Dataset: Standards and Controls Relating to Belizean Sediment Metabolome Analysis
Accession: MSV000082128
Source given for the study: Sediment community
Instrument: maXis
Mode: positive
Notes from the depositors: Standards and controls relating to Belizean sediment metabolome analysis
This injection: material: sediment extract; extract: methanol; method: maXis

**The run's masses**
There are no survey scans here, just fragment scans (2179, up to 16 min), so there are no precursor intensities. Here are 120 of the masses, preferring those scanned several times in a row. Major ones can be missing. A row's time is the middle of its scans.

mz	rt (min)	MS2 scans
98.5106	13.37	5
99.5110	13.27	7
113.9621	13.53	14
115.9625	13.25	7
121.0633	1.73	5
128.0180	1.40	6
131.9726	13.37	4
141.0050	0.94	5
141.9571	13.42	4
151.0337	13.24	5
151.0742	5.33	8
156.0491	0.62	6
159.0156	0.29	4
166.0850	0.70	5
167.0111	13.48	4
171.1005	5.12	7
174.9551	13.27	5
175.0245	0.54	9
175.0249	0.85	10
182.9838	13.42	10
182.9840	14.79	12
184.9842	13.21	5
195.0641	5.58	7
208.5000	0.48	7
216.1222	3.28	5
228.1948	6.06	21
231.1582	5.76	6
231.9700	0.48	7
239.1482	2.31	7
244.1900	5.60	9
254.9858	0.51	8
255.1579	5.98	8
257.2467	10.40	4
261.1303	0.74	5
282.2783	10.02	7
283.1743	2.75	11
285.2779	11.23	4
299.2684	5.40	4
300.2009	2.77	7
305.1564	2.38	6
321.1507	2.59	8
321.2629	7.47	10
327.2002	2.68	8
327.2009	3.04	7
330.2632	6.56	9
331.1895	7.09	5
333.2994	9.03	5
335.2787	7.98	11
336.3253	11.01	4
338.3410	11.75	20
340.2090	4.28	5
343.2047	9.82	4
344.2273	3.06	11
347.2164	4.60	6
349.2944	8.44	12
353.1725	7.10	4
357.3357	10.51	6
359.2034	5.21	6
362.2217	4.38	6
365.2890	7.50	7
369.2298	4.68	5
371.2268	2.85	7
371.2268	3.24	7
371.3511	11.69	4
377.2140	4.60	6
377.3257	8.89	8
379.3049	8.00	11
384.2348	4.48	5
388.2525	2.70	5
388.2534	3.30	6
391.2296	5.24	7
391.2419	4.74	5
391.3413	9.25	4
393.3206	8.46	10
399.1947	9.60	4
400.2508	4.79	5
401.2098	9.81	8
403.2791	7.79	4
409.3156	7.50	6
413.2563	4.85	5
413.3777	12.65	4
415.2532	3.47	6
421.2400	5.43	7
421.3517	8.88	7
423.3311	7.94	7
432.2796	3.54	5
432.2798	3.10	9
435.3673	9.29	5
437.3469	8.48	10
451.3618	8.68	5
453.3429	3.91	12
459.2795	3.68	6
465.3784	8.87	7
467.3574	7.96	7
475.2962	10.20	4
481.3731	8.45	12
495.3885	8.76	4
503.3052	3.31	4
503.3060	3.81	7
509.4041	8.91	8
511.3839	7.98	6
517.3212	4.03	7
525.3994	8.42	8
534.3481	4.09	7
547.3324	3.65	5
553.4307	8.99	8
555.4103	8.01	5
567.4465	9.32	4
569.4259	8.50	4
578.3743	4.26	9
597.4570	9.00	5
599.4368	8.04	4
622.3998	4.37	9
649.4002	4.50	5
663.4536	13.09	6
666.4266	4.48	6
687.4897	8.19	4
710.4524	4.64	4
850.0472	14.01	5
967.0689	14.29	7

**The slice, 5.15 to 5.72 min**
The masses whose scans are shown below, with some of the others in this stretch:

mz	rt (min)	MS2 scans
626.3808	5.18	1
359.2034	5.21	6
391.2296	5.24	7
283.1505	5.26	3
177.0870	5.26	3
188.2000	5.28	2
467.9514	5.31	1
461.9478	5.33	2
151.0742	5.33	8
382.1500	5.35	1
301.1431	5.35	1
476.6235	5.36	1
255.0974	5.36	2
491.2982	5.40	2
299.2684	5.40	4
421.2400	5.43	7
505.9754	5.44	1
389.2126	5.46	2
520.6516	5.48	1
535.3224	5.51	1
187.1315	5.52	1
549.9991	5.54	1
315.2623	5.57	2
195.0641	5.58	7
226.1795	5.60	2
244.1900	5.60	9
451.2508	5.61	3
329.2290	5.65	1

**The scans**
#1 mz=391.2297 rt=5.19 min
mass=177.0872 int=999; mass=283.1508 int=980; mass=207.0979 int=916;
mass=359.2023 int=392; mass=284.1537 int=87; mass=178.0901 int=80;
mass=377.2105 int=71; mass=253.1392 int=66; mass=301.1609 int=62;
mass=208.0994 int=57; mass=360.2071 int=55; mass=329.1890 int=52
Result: [M+H]+, C15H30N6O6, COCN(COC)c1nc(N(COC)COC)nc(N(COC)COC)n1, Hexa(methoxymethyl)melamine [level 2]. Belongs to Organic nitrogen compounds > Organonitrogen compounds.
Peaks: 177.0872 C7H9N6+; 207.0979 C8H11N6O+; 283.1508 C13H21N3O4+•; 359.2023 C14H27N6O5+ loss of CH4O; 377.2105 C14H29N6O6+ loss of CH2

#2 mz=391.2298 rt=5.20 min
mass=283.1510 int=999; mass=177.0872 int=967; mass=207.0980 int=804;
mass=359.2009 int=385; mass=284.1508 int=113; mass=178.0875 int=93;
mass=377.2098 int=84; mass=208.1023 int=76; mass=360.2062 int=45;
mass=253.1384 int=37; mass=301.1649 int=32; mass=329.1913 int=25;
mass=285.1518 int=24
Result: C15H30N6O6, seen as [M+H]+. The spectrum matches Hexa(methoxymethyl)melamine, C(OC)N(COC)c1nc(N(COC)COC)nc(N(COC)COC)n1 (MSI level 2).
Peaks: 177.0872 C7H9N6+; 207.0980 C8H11N6O+; 253.1384 C9H21N2O6+; 283.1510 C13H21N3O4+•; 329.1913 C13H25N6O4+ loss of C2H6O2; 359.2009 C14H27N6O5+ loss of CH4O

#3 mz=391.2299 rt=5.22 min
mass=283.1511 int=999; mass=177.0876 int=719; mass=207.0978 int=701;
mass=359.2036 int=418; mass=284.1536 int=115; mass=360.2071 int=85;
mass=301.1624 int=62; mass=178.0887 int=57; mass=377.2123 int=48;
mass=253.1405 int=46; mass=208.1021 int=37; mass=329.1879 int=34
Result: [M+H]+ of Hexa(methoxymethyl)melamine (C15H30N6O6); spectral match. COCN(COC)c1nc(N(COC)COC)nc(N(COC)COC)n1.
Peaks: 177.0876 C7H9N6+; 207.0978 C8H11N6O+; 283.1511 C13H21N3O4+•; 377.2123 C14H29N6O6+ loss of CH2

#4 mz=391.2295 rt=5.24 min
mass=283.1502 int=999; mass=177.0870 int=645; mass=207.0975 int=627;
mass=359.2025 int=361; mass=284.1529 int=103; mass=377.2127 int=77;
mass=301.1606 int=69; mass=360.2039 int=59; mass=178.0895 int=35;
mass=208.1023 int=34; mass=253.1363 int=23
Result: C15H30N6O6, seen as [M+H]+. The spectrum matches Hexa(methoxymethyl)melamine, COCN(COC)c1nc(N(COC)COC)nc(N(COC)COC)n1 (MSI level 2).
Peaks: 177.0870 C7H9N6+; 207.0975 C8H11N6O+; 283.1502 C13H21N3O4+•; 301.1606 C11H21N6O4+ loss of C4H10O2; 359.2025 C14H27N6O5+ loss of CH4O; 377.2127 C14H29N6O6+ loss of CH2

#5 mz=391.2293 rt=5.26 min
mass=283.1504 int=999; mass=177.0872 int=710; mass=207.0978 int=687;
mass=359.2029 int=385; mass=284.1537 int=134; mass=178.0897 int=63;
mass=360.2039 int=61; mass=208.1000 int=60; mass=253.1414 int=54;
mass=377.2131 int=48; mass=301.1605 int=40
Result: Putatively Hexa(methoxymethyl)melamine (C15H30N6O6, [M+H]+): COCN(COC)c1nc(N(COC)COC)nc(N(COC)COC)n1. Belongs to Organonitrogen compounds.
Peaks: 177.0872 C7H9N6+; 207.0978 C8H11N6O+; 283.1504 C13H21N3O4+•; 301.1605 C11H21N6O4+ loss of C4H10O2; 377.2131 C14H29N6O6+ loss of CH2

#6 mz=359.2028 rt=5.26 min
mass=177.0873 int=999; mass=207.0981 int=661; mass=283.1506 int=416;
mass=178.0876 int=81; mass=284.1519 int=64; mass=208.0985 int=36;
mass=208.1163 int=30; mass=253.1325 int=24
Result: Ion formula C14H27N6O5+; adduct and structure open.
Peaks: 177.0873 C7H9N6+; 207.0981 C10H13N3O2+•

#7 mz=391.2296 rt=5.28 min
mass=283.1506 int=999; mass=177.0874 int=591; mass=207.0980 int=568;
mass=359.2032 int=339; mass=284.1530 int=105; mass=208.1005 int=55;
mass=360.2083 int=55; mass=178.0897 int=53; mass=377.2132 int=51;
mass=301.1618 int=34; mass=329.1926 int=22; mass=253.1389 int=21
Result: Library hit: Hexa(methoxymethyl)melamine; C15H30N6O6; [M+H]+; COCN(COC)c1nc(N(COC)COC)nc(N(COC)COC)n1. (Organic nitrogen compounds / Organonitrogen compounds).
Peaks: 177.0874 C7H9N6+; 207.0980 C8H11N6O+; 283.1506 C13H21N3O4+•; 377.2132 C14H29N6O6+ loss of CH2

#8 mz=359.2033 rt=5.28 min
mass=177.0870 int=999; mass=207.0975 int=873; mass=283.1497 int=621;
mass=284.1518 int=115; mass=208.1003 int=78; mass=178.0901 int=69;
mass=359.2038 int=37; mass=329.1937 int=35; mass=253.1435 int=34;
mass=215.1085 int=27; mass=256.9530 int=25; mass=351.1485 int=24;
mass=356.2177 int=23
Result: Ion formula C14H27N6O5+; adduct and structure open. Class: Organonitrogen compounds.
Peaks: 177.0870 C7H9N6+; 283.1497 C11H19N6O3+ loss of C3H8O2; 359.2038 C14H27N6O5+ (precursor)

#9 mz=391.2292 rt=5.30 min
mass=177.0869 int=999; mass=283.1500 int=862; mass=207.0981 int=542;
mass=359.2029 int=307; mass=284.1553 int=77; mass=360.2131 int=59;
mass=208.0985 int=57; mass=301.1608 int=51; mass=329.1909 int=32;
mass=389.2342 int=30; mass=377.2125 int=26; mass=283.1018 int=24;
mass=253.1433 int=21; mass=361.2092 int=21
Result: [M+H]+, C15H30N6O6, c1(N(COC)COC)nc(N(COC)COC)nc(N(COC)COC)n1, Hexa(methoxymethyl)melamine [level 2].
Peaks: 177.0869 C7H9N6+; 207.0981 C8H11N6O+; 283.1500 C13H21N3O4+•; 329.1909 C13H25N6O4+ loss of C2H6O2; 377.2125 C14H29N6O6+ loss of CH2

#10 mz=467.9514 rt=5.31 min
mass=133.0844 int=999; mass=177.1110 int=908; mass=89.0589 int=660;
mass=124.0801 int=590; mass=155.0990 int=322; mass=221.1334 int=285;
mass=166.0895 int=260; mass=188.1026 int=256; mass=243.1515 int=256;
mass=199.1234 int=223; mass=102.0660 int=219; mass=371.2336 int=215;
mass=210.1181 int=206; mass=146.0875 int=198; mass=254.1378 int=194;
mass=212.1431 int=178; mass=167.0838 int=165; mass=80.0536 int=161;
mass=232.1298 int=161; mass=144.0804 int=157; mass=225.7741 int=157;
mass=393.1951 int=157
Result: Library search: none. Formula: undetermined. Fragments with one fitting formula: 144.0804 C10H10N+, 89.0589 C4H9O2+. Often a marker: 89.0589 (polyethylene glycol unit); isomers are possible.

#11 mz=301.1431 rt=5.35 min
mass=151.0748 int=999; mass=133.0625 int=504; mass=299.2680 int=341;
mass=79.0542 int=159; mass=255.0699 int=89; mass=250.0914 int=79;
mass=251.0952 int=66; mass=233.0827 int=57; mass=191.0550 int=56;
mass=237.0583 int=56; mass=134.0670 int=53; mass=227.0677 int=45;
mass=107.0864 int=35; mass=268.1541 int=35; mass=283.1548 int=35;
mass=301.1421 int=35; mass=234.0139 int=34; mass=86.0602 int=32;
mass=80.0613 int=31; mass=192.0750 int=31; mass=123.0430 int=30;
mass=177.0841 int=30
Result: The ion at 151.0748 would be the monomer if this is a proton-bound dimer. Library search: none. Formula: undetermined. Fragments with one fitting formula: 151.0748 C9H11O2+, 79.0542 C6H7+.

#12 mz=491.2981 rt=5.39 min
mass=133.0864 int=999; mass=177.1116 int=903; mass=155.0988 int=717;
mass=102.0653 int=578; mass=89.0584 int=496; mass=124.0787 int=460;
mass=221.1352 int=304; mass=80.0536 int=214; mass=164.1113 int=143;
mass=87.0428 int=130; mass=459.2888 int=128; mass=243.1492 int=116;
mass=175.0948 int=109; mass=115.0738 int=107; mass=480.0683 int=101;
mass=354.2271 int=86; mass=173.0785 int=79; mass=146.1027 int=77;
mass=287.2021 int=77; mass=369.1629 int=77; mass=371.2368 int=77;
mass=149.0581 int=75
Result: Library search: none. Formula: undetermined. Fragments with one fitting formula: 102.0653 C3H8N3O+, 89.0584 C4H9O2+, 87.0428 C4H7O2+. Often a marker: 89.0584 (polyethylene glycol unit); isomers are possible.

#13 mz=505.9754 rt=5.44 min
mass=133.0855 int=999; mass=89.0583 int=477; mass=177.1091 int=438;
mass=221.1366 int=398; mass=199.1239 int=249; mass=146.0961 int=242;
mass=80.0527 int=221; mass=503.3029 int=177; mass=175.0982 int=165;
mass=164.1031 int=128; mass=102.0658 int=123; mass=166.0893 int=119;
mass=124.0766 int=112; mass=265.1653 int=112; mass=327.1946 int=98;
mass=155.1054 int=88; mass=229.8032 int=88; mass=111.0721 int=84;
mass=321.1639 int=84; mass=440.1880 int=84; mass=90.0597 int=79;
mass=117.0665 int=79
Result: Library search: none. Formula: undetermined. Fragments with one fitting formula: 155.1054 C9H15O2+, 146.0961 C10H12N+, 133.0855 C6H13O3+. Often a marker: 133.0855 (polyethylene glycol unit); isomers are possible.

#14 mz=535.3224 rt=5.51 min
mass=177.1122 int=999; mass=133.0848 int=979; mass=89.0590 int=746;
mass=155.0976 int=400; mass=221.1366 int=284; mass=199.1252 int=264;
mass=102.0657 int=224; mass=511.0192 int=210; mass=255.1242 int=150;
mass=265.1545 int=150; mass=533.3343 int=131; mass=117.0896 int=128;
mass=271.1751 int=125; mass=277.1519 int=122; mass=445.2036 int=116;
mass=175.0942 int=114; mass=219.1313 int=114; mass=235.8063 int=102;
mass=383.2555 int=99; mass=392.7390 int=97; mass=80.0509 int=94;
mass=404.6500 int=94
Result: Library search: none. Formula: undetermined. Fragments with one fitting formula: 133.0848 C6H13O3+, 102.0657 C3H8N3O+, 89.0590 C4H9O2+. Often a marker: 133.0848 (polyethylene glycol unit), 89.0590 (polyethylene glycol unit); isomers are possible.

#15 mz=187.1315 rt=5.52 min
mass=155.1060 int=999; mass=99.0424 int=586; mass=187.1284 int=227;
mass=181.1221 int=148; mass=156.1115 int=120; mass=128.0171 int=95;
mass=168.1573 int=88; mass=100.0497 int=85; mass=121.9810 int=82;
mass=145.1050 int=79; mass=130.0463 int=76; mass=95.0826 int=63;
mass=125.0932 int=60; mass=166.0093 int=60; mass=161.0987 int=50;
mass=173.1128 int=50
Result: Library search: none. Formula: undetermined. Fragments with one fitting formula: 155.1060 C9H15O2+.

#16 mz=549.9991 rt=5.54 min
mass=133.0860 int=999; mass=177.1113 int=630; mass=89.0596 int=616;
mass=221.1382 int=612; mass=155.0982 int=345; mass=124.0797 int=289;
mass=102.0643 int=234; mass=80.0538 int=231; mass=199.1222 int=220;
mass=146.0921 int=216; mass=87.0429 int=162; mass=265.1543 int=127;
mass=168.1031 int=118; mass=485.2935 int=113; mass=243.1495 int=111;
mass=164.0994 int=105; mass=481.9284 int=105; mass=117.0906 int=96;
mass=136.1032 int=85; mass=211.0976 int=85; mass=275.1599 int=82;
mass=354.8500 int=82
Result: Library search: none. Formula: undetermined. Fragments with one fitting formula: 117.0906 C6H13O2+, 89.0596 C4H9O2+, 87.0429 C4H7O2+. Often a marker: 89.0596 (polyethylene glycol unit); isomers are possible.

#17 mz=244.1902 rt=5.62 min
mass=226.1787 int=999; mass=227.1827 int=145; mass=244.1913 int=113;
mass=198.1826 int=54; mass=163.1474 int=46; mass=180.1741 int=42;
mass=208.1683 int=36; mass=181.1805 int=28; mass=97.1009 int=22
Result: Likely formula C13H25NO3 ([M+H]+, ion C13H26NO3+).
Peaks: 163.1474 C12H19+; 180.1741 C12H22N+ loss of CH2O2 + H2O; 226.1787 C13H24NO2+ loss of H2O; 244.1913 C13H26NO3+ (precursor)

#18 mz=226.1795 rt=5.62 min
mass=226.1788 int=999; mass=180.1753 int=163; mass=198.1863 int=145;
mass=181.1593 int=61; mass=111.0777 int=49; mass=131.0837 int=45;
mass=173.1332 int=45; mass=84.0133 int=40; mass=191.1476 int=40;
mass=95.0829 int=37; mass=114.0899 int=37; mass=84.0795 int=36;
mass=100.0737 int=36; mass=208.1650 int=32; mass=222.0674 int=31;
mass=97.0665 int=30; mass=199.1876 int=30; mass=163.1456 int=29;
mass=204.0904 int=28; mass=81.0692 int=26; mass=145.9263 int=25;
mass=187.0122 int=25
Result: Tentative composition C13H24NO2+.

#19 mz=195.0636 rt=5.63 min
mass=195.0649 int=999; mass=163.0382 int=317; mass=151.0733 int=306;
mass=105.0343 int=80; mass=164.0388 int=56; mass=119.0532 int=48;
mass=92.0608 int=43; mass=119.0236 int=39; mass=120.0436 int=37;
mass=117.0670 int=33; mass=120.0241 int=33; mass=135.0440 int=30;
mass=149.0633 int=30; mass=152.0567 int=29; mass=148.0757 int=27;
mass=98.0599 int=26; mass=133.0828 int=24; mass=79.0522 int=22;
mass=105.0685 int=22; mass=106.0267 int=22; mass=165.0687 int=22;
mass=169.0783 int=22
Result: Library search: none. Formula: undetermined. Neutral losses: CO2 to 151.0733. Fragments with one fitting formula: 105.0685 C8H9+.

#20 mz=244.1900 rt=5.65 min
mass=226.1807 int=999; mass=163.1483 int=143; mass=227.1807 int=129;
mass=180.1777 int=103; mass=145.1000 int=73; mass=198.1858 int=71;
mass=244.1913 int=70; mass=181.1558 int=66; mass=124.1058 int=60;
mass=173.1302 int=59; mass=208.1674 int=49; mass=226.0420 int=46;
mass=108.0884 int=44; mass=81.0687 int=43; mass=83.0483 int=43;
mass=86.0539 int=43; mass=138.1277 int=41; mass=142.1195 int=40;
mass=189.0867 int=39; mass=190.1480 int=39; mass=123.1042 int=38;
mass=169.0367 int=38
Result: Ion formula C13H26NO3+; adduct and structure open. A better scan would help confirm this.

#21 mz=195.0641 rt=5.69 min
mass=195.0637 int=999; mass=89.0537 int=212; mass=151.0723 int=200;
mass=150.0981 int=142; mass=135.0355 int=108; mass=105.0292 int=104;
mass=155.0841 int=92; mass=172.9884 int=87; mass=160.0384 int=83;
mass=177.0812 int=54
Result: Ion formula C10H11O4+; adduct and structure open. A better scan would help confirm this.

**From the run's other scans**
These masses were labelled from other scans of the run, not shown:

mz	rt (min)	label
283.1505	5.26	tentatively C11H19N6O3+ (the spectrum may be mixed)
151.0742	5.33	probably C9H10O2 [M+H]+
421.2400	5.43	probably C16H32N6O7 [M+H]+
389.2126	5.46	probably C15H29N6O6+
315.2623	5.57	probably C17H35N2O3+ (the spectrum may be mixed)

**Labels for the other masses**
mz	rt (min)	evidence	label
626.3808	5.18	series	probably a PEG-type polymer or detergent, one of a series 44.026 Da apart in neutral mass
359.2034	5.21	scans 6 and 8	C14H27N6O5+
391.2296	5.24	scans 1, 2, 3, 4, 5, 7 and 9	putatively Hexa(methoxymethyl)melamine, C15H30N6O6 [M+H]+, usually a lab contaminant
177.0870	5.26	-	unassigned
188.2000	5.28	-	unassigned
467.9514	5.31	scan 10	unassigned
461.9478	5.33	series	probably a PEG-type polymer or detergent, one of a series 44.026 Da apart in neutral mass
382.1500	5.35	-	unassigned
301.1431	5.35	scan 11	unassigned
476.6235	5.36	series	probably a PEG-type polymer or detergent, one of a series 44.026 Da apart in neutral mass
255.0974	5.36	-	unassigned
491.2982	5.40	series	probably a PEG-type polymer or detergent, one of a series 44.026 Da apart in neutral mass
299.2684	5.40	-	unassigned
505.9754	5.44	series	probably a PEG-type polymer or detergent, one of a series 44.026 Da apart in neutral mass
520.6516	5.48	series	probably a PEG-type polymer or detergent, one of a series 44.026 Da apart in neutral mass
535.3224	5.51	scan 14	unassigned
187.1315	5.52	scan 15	unassigned
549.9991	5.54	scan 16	unassigned
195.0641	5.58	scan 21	probably C10H11O4+
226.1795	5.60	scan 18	tentatively C13H24NO2+
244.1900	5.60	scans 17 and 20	probably C13H25NO3 [M+H]+
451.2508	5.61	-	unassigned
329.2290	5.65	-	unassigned